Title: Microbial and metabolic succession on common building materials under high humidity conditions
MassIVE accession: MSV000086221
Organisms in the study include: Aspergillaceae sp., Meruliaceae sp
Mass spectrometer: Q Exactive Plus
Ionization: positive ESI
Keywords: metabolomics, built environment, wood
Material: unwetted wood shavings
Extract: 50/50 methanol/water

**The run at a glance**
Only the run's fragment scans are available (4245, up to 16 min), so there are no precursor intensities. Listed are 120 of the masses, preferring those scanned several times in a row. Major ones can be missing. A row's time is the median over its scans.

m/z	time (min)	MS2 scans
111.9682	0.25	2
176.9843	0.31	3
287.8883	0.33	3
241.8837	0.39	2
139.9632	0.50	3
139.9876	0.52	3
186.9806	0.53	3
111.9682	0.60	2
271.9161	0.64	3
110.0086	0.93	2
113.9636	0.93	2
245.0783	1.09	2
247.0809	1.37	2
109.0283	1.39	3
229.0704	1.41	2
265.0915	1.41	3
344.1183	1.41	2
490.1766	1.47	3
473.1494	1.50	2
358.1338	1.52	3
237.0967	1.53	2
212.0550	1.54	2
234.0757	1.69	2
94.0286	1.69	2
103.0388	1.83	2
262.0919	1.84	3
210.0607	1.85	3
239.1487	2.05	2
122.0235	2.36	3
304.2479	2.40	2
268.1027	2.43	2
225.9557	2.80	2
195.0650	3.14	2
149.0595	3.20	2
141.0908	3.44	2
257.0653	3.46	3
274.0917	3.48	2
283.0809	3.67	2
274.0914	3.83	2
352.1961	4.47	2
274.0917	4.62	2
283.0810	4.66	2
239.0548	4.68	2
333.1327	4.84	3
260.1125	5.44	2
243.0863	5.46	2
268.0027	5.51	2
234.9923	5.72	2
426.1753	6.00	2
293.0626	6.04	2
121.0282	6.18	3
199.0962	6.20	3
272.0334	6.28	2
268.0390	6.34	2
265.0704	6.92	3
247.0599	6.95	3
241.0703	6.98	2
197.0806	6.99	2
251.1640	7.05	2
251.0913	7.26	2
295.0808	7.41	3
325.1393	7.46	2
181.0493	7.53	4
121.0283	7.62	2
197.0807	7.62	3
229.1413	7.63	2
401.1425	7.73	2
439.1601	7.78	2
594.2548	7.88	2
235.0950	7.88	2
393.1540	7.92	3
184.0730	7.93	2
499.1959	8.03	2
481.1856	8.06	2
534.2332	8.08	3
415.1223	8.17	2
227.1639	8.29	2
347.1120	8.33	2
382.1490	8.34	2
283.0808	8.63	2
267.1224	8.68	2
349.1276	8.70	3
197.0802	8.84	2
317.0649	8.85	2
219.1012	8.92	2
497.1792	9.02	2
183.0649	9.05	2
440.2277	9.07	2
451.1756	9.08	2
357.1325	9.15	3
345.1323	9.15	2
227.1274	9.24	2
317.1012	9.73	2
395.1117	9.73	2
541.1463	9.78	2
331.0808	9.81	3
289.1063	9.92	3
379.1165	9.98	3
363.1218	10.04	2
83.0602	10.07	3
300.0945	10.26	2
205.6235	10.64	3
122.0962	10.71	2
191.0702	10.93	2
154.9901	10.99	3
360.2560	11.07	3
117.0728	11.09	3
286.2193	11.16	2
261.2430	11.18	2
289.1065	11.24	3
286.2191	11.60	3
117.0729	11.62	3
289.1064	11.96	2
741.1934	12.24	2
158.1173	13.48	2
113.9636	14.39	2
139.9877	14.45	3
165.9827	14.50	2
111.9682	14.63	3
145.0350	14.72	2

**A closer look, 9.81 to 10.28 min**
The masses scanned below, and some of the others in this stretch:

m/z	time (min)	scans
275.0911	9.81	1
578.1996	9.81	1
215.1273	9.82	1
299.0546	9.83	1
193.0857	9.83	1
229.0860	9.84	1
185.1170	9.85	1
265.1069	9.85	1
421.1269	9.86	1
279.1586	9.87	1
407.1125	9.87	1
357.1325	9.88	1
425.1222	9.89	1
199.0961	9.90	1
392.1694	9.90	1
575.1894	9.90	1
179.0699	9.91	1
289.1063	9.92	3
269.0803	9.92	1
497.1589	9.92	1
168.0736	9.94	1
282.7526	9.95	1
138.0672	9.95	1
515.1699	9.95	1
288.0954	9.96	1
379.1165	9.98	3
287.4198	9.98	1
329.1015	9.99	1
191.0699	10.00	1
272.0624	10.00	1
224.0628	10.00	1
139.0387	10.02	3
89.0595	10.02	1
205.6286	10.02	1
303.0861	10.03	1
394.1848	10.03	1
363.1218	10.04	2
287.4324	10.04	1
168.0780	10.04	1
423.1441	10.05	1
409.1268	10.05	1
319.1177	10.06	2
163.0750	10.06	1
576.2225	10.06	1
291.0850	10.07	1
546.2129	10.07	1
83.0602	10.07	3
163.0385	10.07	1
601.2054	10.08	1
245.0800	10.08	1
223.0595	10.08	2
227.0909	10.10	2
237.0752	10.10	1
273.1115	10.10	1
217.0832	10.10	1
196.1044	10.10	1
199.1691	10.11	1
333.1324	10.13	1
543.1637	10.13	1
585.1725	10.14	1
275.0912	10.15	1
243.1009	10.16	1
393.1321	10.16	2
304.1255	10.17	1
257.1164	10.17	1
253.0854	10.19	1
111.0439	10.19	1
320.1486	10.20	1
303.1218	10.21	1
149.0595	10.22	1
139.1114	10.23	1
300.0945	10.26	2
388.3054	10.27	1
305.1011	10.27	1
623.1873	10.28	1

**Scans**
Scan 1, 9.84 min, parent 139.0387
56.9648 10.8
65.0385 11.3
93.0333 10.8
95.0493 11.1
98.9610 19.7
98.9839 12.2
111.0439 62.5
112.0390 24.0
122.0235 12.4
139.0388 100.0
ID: Composition C7H7O3+; not identified further. Possibly formed in the source.
Annotated peaks:
m/z 139.0388 C7H7O3+ (precursor)
m/z 111.0439 C6H7O2+
m/z 95.0493 C6H7O+
m/z 93.0333 C6H5O+
m/z 65.0385 C5H5+

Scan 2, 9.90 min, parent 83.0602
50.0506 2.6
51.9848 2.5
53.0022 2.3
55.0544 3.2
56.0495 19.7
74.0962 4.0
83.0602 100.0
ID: Likely formula C4H6N2 ([M+H]+, ion C4H7N2+). This scan alone may not settle the call.
Candidates for C4H6N2 [M+H]+, with the chance of each:
31% Fomepizole, Cc1cn[nH]c1
7% 4-methylimidazole, Cc1cnc[nH]1
6% 1-Methylimidazole, Cn1ccnc1
56% not listed
Annotated peaks:
m/z 83.0602 C4H7N2+ (precursor)
m/z 56.0495 C3H6N+

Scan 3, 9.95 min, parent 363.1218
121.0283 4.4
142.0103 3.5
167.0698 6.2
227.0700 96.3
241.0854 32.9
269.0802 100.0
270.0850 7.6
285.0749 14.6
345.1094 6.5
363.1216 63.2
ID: Likely formula C22H18O5 ([M+H]+, ion C22H19O5+).
Annotated peaks:
m/z 363.1216 C22H19O5+ (precursor)
m/z 345.1094 C22H17O4+
m/z 285.0749 C16H13O5+
m/z 269.0802 C16H13O4+
m/z 241.0854 C15H13O3+
m/z 227.0700 C14H11O3+
m/z 167.0698 C9H11O3+
m/z 121.0283 C7H5O2+

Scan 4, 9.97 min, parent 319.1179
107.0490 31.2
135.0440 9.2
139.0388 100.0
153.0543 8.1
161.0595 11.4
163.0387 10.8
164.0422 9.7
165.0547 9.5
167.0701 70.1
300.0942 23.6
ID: Likely formula C17H18O6 ([M+H]+, ion C17H19O6+).
Candidates for C17H18O6 [M+H]+, with the chance of each:
11% COc1ccc(C2COc3cc(O)c(O)cc3C2)c(OC)c1O
89% not listed
Annotated peaks:
m/z 167.0701 C9H11O3+
m/z 165.0547 C9H9O3+
m/z 163.0387 C9H7O3+
m/z 161.0595 C10H9O2+
m/z 153.0543 C8H9O3+
m/z 139.0388 C7H7O3+
m/z 135.0440 C8H7O2+
m/z 107.0490 C7H7O+

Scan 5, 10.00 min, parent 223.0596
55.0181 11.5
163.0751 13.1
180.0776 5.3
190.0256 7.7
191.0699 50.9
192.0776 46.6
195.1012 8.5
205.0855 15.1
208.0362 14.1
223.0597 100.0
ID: Likely formula C11H10O5 ([M+H]+, ion C11H11O5+).

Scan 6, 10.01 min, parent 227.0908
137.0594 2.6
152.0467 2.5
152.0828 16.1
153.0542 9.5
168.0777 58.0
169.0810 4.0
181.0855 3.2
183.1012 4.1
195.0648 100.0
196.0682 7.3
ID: Likely Methyl 3,4,5-trimethoxybenzoate, COC(=O)c1cc(OC)c(OC)c(OC)c1 (C11H14O5, [M+H]+). Likely class: Benzene and substituted derivatives.
Candidates for C11H14O5 [M+H]+, with the chance of each:
73% Methyl 3,4,5-trimethoxybenzoate, COC(=O)c1cc(OC)c(OC)c(OC)c1
5% COC=C1C=C(OC)C(OC)=C1C(=O)OC
22% not listed
Annotated peaks:
m/z 195.0648 C10H11O4+
m/z 183.1012 C10H15O3+
m/z 168.0777 C9H12O3+•
m/z 153.0542 C8H9O3+
m/z 152.0828 C9H12O2+•

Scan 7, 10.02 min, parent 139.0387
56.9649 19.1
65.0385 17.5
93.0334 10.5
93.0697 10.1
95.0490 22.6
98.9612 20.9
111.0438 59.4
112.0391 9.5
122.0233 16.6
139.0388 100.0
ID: [M+H]+ of C7H6O3; best candidate, uncertain: 3,4-Dihydroxybenzaldehyde, O=Cc1ccc(O)c(O)c1.
Candidates for C7H6O3 [M+H]+, with the chance of each:
57% 3,4-Dihydroxybenzaldehyde, O=Cc1ccc(O)c(O)c1
6% 2,3-Dihydroxybenzaldehyde, O=Cc1cccc(O)c1O
4% 2,5-Dihydroxybenzaldehyde, O=Cc1cc(O)ccc1O
33% not listed
Annotated peaks:
m/z 139.0388 C7H7O3+ (precursor)
m/z 111.0438 C6H7O2+
m/z 95.0490 C6H7O+
m/z 93.0334 C6H5O+
m/z 65.0385 C5H5+

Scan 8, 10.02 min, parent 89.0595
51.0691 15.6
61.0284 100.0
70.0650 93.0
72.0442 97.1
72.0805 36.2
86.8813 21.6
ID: Mass differences fit C2H4 to 61.0284. Low-mass fragments fit 61.0284 C2H5O2+. No formula scored well. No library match.

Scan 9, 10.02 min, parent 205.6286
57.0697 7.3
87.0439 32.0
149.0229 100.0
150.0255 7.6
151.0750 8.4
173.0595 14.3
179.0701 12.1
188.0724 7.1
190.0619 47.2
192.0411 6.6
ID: No formula scored well. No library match.

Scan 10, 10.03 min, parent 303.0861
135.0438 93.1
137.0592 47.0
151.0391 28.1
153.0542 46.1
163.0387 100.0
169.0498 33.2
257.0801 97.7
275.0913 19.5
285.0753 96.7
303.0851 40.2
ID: Composition C16H15O6+; not identified further.
Annotated peaks:
m/z 303.0851 C16H15O6+ (precursor)
m/z 285.0753 C16H13O5+
m/z 275.0913 C15H15O5+
m/z 257.0801 C15H13O4+
m/z 169.0498 C8H9O4+
m/z 163.0387 C9H7O3+
m/z 153.0542 C8H9O3+
m/z 151.0391 C8H7O3+
m/z 137.0592 C8H9O2+
m/z 135.0438 C8H7O2+

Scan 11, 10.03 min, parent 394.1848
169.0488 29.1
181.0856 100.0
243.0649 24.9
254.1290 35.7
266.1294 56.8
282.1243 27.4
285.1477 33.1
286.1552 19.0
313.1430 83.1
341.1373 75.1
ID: Ion formula probably C20H28NO7+.
Annotated peaks:
m/z 341.1373 C20H21O5+
m/z 313.1430 C19H21O4+
m/z 286.1552 C18H22O3+•
m/z 285.1477 C18H21O3+
m/z 282.1243 C18H18O3+•
m/z 266.1294 C18H18O2+•
m/z 254.1290 C17H18O2+•
m/z 181.0856 C10H13O3+
m/z 169.0488 C8H9O4+

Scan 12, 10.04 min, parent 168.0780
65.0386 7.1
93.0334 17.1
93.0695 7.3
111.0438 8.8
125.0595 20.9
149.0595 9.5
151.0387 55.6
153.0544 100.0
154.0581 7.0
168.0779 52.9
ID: Low-mass fragments fit 93.0695 C7H9+, 65.0386 C5H5+. Ranked ion formulas (unconfirmed): C5H15NO3P+ 0.28. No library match.

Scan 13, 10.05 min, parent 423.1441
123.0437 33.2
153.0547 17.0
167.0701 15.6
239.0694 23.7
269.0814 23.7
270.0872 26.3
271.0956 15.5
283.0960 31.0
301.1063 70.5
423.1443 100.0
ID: Ion formula probably C24H23O7+.
Annotated peaks:
m/z 423.1443 C24H23O7+ (precursor)
m/z 301.1063 C17H17O5+
m/z 283.0960 C17H15O4+
m/z 271.0956 C16H15O4+
m/z 270.0872 C16H14O4+•
m/z 269.0814 C16H13O4+
m/z 239.0694 C15H11O3+
m/z 167.0701 C9H11O3+
m/z 153.0547 C8H9O3+
m/z 123.0437 C7H7O2+

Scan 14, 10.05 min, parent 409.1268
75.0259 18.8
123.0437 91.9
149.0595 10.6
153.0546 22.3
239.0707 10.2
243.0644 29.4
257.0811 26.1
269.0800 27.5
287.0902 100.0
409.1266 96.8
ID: Ranked ion formulas (unconfirmed): C15H25N2O9S+ 0.36. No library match.

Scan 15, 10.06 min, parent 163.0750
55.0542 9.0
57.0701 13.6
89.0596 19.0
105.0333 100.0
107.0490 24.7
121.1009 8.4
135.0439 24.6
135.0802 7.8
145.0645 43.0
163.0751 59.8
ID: Composition C10H11O2+; not identified further. Possibly formed in the source.
Annotated peaks:
m/z 163.0751 C10H11O2+ (precursor)
m/z 145.0645 C10H9O+
m/z 135.0802 C9H11O+
m/z 135.0439 C8H7O2+
m/z 107.0490 C7H7O+
m/z 105.0333 C7H5O+
m/z 55.0542 C4H7+

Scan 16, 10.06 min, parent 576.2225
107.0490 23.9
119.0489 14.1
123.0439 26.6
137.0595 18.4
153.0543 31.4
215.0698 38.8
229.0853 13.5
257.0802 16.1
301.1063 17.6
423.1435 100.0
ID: Ion formula probably C32H34NO9+.
Annotated peaks:
m/z 423.1435 C24H23O7+
m/z 301.1063 C17H17O5+
m/z 257.0802 C15H13O4+
m/z 229.0853 C14H13O3+
m/z 215.0698 C13H11O3+
m/z 153.0543 C8H9O3+
m/z 137.0595 C8H9O2+
m/z 123.0439 C7H7O2+
m/z 119.0489 C8H7O+
m/z 107.0490 C7H7O+

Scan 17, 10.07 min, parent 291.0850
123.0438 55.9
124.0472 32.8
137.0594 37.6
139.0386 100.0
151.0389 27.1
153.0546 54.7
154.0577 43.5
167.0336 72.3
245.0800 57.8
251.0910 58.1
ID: Likely formula C15H14O6 ([M+H]+, ion C15H15O6+).
Annotated peaks:
m/z 245.0800 C14H13O4+
m/z 167.0336 C8H7O4+
m/z 153.0546 C8H9O3+
m/z 151.0389 C8H7O3+
m/z 139.0386 C7H7O3+
m/z 137.0594 C8H9O2+
m/z 123.0438 C7H7O2+

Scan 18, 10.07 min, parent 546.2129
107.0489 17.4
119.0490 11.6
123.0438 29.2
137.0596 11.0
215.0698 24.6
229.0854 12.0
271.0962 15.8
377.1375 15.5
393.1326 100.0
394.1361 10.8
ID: Ranked ion formulas (unconfirmed): C31H32NO8+ 0.14. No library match.

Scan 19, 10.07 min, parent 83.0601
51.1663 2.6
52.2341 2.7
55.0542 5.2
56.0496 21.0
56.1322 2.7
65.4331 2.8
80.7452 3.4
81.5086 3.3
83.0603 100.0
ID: Composition C4H7N2+; not identified further. This scan alone may not settle the call.

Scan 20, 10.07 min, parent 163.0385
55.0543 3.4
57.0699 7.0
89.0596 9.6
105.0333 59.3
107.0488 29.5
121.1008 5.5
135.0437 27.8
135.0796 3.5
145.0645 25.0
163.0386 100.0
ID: Ion formula probably C9H7O3+. This spectrum alone may not be enough to confirm it.
Annotated peaks:
m/z 163.0386 C9H7O3+ (precursor)
m/z 135.0437 C8H7O2+
m/z 107.0488 C7H7O+
m/z 105.0333 C7H5O+

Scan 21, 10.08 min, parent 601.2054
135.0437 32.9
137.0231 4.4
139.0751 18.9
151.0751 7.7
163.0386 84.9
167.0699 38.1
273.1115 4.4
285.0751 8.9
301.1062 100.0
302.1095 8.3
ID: Likely formula C17H16O5 ([2M+H]+, ion C34H33O10+). Another ion of the same compound would help confirm this.
Annotated peaks:
m/z 301.1062 C17H17O5+
m/z 285.0751 C16H13O5+
m/z 273.1115 C16H17O4+
m/z 167.0699 C9H11O3+
m/z 163.0386 C9H7O3+
m/z 151.0751 C9H11O2+
m/z 139.0751 C8H11O2+
m/z 137.0231 C7H5O3+
m/z 135.0437 C8H7O2+

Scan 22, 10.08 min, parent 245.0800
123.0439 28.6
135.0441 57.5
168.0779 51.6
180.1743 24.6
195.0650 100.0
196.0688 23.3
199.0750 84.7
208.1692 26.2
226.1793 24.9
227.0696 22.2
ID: Composition C14H13O4+; not identified further.
Annotated peaks:
m/z 227.0696 C14H11O3+
m/z 199.0750 C13H11O2+
m/z 195.0650 C10H11O4+
m/z 135.0441 C8H7O2+
m/z 123.0439 C7H7O2+

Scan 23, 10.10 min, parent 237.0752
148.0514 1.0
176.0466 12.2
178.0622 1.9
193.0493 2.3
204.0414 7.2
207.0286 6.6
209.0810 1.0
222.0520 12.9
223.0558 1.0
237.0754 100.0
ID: [M+H]+, C12H12O5, COc1cc2ccc(=O)oc2c(OC)c1OC, 6,7,8-trimethoxychromen-2-one [level 2].
Annotated peaks:
m/z 237.0754 C12H13O5+ (precursor)
m/z 222.0520 C11H10O5+•
m/z 209.0810 C11H13O4+
m/z 207.0286 C10H7O5+
m/z 204.0414 C11H8O4+•
m/z 193.0493 C10H9O4+
m/z 178.0622 C10H10O3+•
m/z 176.0466 C10H8O3+•

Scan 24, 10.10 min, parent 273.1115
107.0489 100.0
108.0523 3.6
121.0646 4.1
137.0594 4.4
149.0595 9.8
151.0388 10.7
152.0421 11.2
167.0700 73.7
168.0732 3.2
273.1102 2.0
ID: Likely formula C16H16O4 ([M+H]+, ion C16H17O4+). Likely class: Linear 1,3-diarylpropanoids.
Candidates for C16H16O4 [M+H]+, with the chance of each:
18% COc1cc(O)ccc1C(=O)CCc1ccc(O)cc1
82% not listed
Annotated peaks:
m/z 273.1102 C16H17O4+ (precursor)
m/z 167.0700 C9H11O3+
m/z 151.0388 C8H7O3+
m/z 149.0595 C9H9O2+
m/z 137.0594 C8H9O2+
m/z 121.0646 C8H9O+
m/z 107.0489 C7H7O+

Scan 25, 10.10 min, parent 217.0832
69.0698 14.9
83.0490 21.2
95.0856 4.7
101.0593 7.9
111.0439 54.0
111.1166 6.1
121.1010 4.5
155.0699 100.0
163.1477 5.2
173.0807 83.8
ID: [M+Na]+ of C11H14O3; best candidate, uncertain: Methoxyeugenol, C=CCc1cc(OC)c(O)c(OC)c1. Another ion of the same compound would help confirm this.
Annotated peaks:
m/z 155.0699 C8H11O3+
m/z 121.1010 C9H13+
m/z 111.0439 C6H7O2+
m/z 101.0593 C5H9O2+
m/z 95.0856 C7H11+
m/z 83.0490 C5H7O+
m/z 69.0698 C5H9+

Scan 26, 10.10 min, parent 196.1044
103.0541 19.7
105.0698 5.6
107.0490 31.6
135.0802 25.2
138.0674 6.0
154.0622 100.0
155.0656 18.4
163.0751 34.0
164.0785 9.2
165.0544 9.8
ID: [M+H]+ of C11H14O3; best candidate, uncertain: Methoxyeugenol, C=CCc1cc(OC)c(O)c(OC)c1. What was isolated is the M+1 isotope of that ion.

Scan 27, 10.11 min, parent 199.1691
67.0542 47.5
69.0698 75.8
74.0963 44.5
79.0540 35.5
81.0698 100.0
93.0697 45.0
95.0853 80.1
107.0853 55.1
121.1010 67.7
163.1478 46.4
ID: Likely formula C12H22O2 ([M+H]+, ion C12H23O2+).
Annotated peaks:
m/z 163.1478 C12H19+
m/z 121.1010 C9H13+
m/z 107.0853 C8H11+
m/z 95.0853 C7H11+
m/z 93.0697 C7H9+
m/z 81.0698 C6H9+
m/z 79.0540 C6H7+
m/z 69.0698 C5H9+
m/z 67.0542 C5H7+

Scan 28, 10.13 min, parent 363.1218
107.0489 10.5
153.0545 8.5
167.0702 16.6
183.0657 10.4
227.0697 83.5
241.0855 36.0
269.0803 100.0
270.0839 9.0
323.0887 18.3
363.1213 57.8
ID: Likely formula C22H18O5 ([M+H]+, ion C22H19O5+).
Annotated peaks:
m/z 363.1213 C22H19O5+ (precursor)
m/z 269.0803 C16H13O4+
m/z 241.0855 C15H13O3+
m/z 227.0697 C14H11O3+
m/z 183.0657 C9H11O4+
m/z 167.0702 C9H11O3+
m/z 153.0545 C8H9O3+
m/z 107.0489 C7H7O+

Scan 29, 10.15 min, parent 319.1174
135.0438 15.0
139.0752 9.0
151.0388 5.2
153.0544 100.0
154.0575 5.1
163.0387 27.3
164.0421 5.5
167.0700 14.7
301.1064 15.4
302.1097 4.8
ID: Likely formula C17H18O6 ([M+H]+, ion C17H19O6+). Likely class: Isoflavonoids.
Candidates for C17H18O6 [M+H]+, with the chance of each:
20% COc1ccc(C2COc3c(ccc(O)c3OC)C2)c(O)c1O
4% COc1cc(O)c(O)cc1C1COc2c(ccc(OC)c2O)C1
76% not listed
Annotated peaks:
m/z 301.1064 C17H17O5+
m/z 167.0700 C9H11O3+
m/z 163.0387 C9H7O3+
m/z 153.0544 C8H9O3+
m/z 151.0388 C8H7O3+
m/z 139.0752 C8H11O2+
m/z 135.0438 C8H7O2+

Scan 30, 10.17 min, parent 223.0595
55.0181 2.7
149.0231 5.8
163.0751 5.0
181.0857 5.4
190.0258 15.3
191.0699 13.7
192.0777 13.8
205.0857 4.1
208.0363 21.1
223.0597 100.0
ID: Likely formula C11H10O5 ([M+H]+, ion C11H11O5+).
Annotated peaks:
m/z 223.0597 C11H11O5+ (precursor)
m/z 208.0363 C10H8O5+•
m/z 190.0258 C10H6O4+•
m/z 149.0231 C8H5O3+
m/z 55.0181 C3H3O+

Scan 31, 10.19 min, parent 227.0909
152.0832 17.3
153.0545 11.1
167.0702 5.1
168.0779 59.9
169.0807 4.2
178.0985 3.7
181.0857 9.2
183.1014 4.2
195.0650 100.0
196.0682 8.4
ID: Composition C11H15O5+; not identified further. Likely class: Benzene and substituted derivatives.
Annotated peaks:
m/z 195.0650 C10H11O4+
m/z 183.1014 C10H15O3+
m/z 181.0857 C10H13O3+
m/z 168.0779 C9H12O3+•
m/z 167.0702 C9H11O3+
m/z 153.0545 C8H9O3+
m/z 152.0832 C9H12O2+•

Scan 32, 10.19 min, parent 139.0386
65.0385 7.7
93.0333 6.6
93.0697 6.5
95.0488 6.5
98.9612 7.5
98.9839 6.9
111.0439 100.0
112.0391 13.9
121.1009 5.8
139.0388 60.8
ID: Composition C7H7O3+; not identified further. Possibly formed in the source.
Annotated peaks:
m/z 139.0388 C7H7O3+ (precursor)
m/z 111.0439 C6H7O2+
m/z 95.0488 C6H7O+
m/z 93.0333 C6H5O+
m/z 65.0385 C5H5+

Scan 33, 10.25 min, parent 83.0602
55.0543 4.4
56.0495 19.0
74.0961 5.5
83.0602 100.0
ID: Likely formula C4H6N2 ([M+H]+, ion C4H7N2+).
Candidates for C4H6N2 [M+H]+, with the chance of each:
38% Fomepizole, Cc1cn[nH]c1
7% 4-methylimidazole, Cc1cnc[nH]1
55% not listed
Annotated peaks:
m/z 83.0602 C4H7N2+ (precursor)
m/z 56.0495 C3H6N+

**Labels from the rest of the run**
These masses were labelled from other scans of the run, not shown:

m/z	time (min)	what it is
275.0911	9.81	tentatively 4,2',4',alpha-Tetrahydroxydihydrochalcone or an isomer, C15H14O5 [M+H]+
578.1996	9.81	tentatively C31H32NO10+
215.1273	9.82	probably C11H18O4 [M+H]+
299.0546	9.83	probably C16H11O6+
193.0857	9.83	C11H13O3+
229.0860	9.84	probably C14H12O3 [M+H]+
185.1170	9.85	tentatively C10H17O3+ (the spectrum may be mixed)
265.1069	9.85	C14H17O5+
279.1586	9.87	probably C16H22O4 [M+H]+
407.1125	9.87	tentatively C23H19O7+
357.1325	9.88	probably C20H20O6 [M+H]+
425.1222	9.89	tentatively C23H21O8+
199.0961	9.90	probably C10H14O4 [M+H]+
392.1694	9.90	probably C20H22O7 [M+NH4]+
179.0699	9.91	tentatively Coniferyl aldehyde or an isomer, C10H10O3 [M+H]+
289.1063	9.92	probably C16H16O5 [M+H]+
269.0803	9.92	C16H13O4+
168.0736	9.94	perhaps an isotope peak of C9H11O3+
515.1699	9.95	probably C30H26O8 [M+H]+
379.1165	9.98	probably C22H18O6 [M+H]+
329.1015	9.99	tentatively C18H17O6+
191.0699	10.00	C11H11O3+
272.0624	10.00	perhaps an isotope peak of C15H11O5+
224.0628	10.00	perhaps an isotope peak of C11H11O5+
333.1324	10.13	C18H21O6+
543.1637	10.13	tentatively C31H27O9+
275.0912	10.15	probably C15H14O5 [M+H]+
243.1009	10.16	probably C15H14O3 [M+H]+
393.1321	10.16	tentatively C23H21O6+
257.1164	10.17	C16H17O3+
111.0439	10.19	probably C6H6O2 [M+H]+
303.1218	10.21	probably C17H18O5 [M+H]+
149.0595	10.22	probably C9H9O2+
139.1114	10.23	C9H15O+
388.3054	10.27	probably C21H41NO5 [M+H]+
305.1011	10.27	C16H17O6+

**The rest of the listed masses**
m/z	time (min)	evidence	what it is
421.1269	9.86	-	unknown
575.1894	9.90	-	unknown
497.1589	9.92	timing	probably [M+H-H2O]+ of the molecule that gives 515.1699 (C30H26O8)
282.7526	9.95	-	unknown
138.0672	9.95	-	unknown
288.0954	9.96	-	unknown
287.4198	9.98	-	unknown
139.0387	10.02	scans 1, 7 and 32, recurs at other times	tentatively 3,4-Dihydroxybenzaldehyde, C7H6O3 [M+H]+ (perhaps background, or a peak's tail)
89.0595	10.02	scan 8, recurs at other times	unknown (perhaps background, or a peak's tail)
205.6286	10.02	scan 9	unknown
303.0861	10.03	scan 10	C16H15O6+
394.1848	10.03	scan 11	tentatively C20H28NO7+
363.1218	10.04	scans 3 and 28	probably C22H18O5 [M+H]+
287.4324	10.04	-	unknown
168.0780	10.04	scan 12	unknown
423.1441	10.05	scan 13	tentatively C24H23O7+
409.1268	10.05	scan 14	unknown
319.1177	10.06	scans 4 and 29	probably C17H18O6 [M+H]+
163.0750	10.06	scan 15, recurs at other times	C10H11O2+ (perhaps background, or a peak's tail)
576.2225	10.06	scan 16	tentatively C32H34NO9+
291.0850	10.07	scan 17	probably C15H14O6 [M+H]+
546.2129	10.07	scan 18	unknown
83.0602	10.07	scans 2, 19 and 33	probably C4H6N2 [M+H]+
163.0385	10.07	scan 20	tentatively C9H7O3+
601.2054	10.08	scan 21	probably C17H16O5 [2M+H]+
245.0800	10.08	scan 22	C14H13O4+
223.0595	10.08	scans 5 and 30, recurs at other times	probably C11H10O5 [M+H]+ (perhaps background, or a peak's tail)
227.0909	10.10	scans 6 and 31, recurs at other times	likely Methyl 3,4,5-trimethoxybenzoate, C11H14O5 [M+H]+ (perhaps background, or a peak's tail)
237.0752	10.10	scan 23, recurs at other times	putatively 6,7,8-trimethoxychromen-2-one, C12H12O5 [M+H]+ (perhaps background, or a peak's tail)
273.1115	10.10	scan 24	probably C16H16O4 [M+H]+
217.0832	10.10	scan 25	tentatively Methoxyeugenol, C11H14O3 [M+Na]+
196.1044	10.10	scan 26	perhaps an isotope peak of C11H15O3+
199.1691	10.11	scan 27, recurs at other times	probably C12H22O2 [M+H]+ (perhaps background, or a peak's tail)
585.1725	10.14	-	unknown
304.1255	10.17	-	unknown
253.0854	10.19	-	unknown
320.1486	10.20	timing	probably [M+NH4]+ of the molecule that gives 303.1218 (C17H18O5)
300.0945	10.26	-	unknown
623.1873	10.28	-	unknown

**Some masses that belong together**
- At 9.95 min, 2 masses probably come from one molecule, C30H26O8: 515.1699 [M+H]+ and 497.1589 [M+H-H2O]+.
- At 10.21 min, 2 masses probably come from one molecule, C17H18O5: 303.1218 [M+H]+ and 320.1486 [M+NH4]+.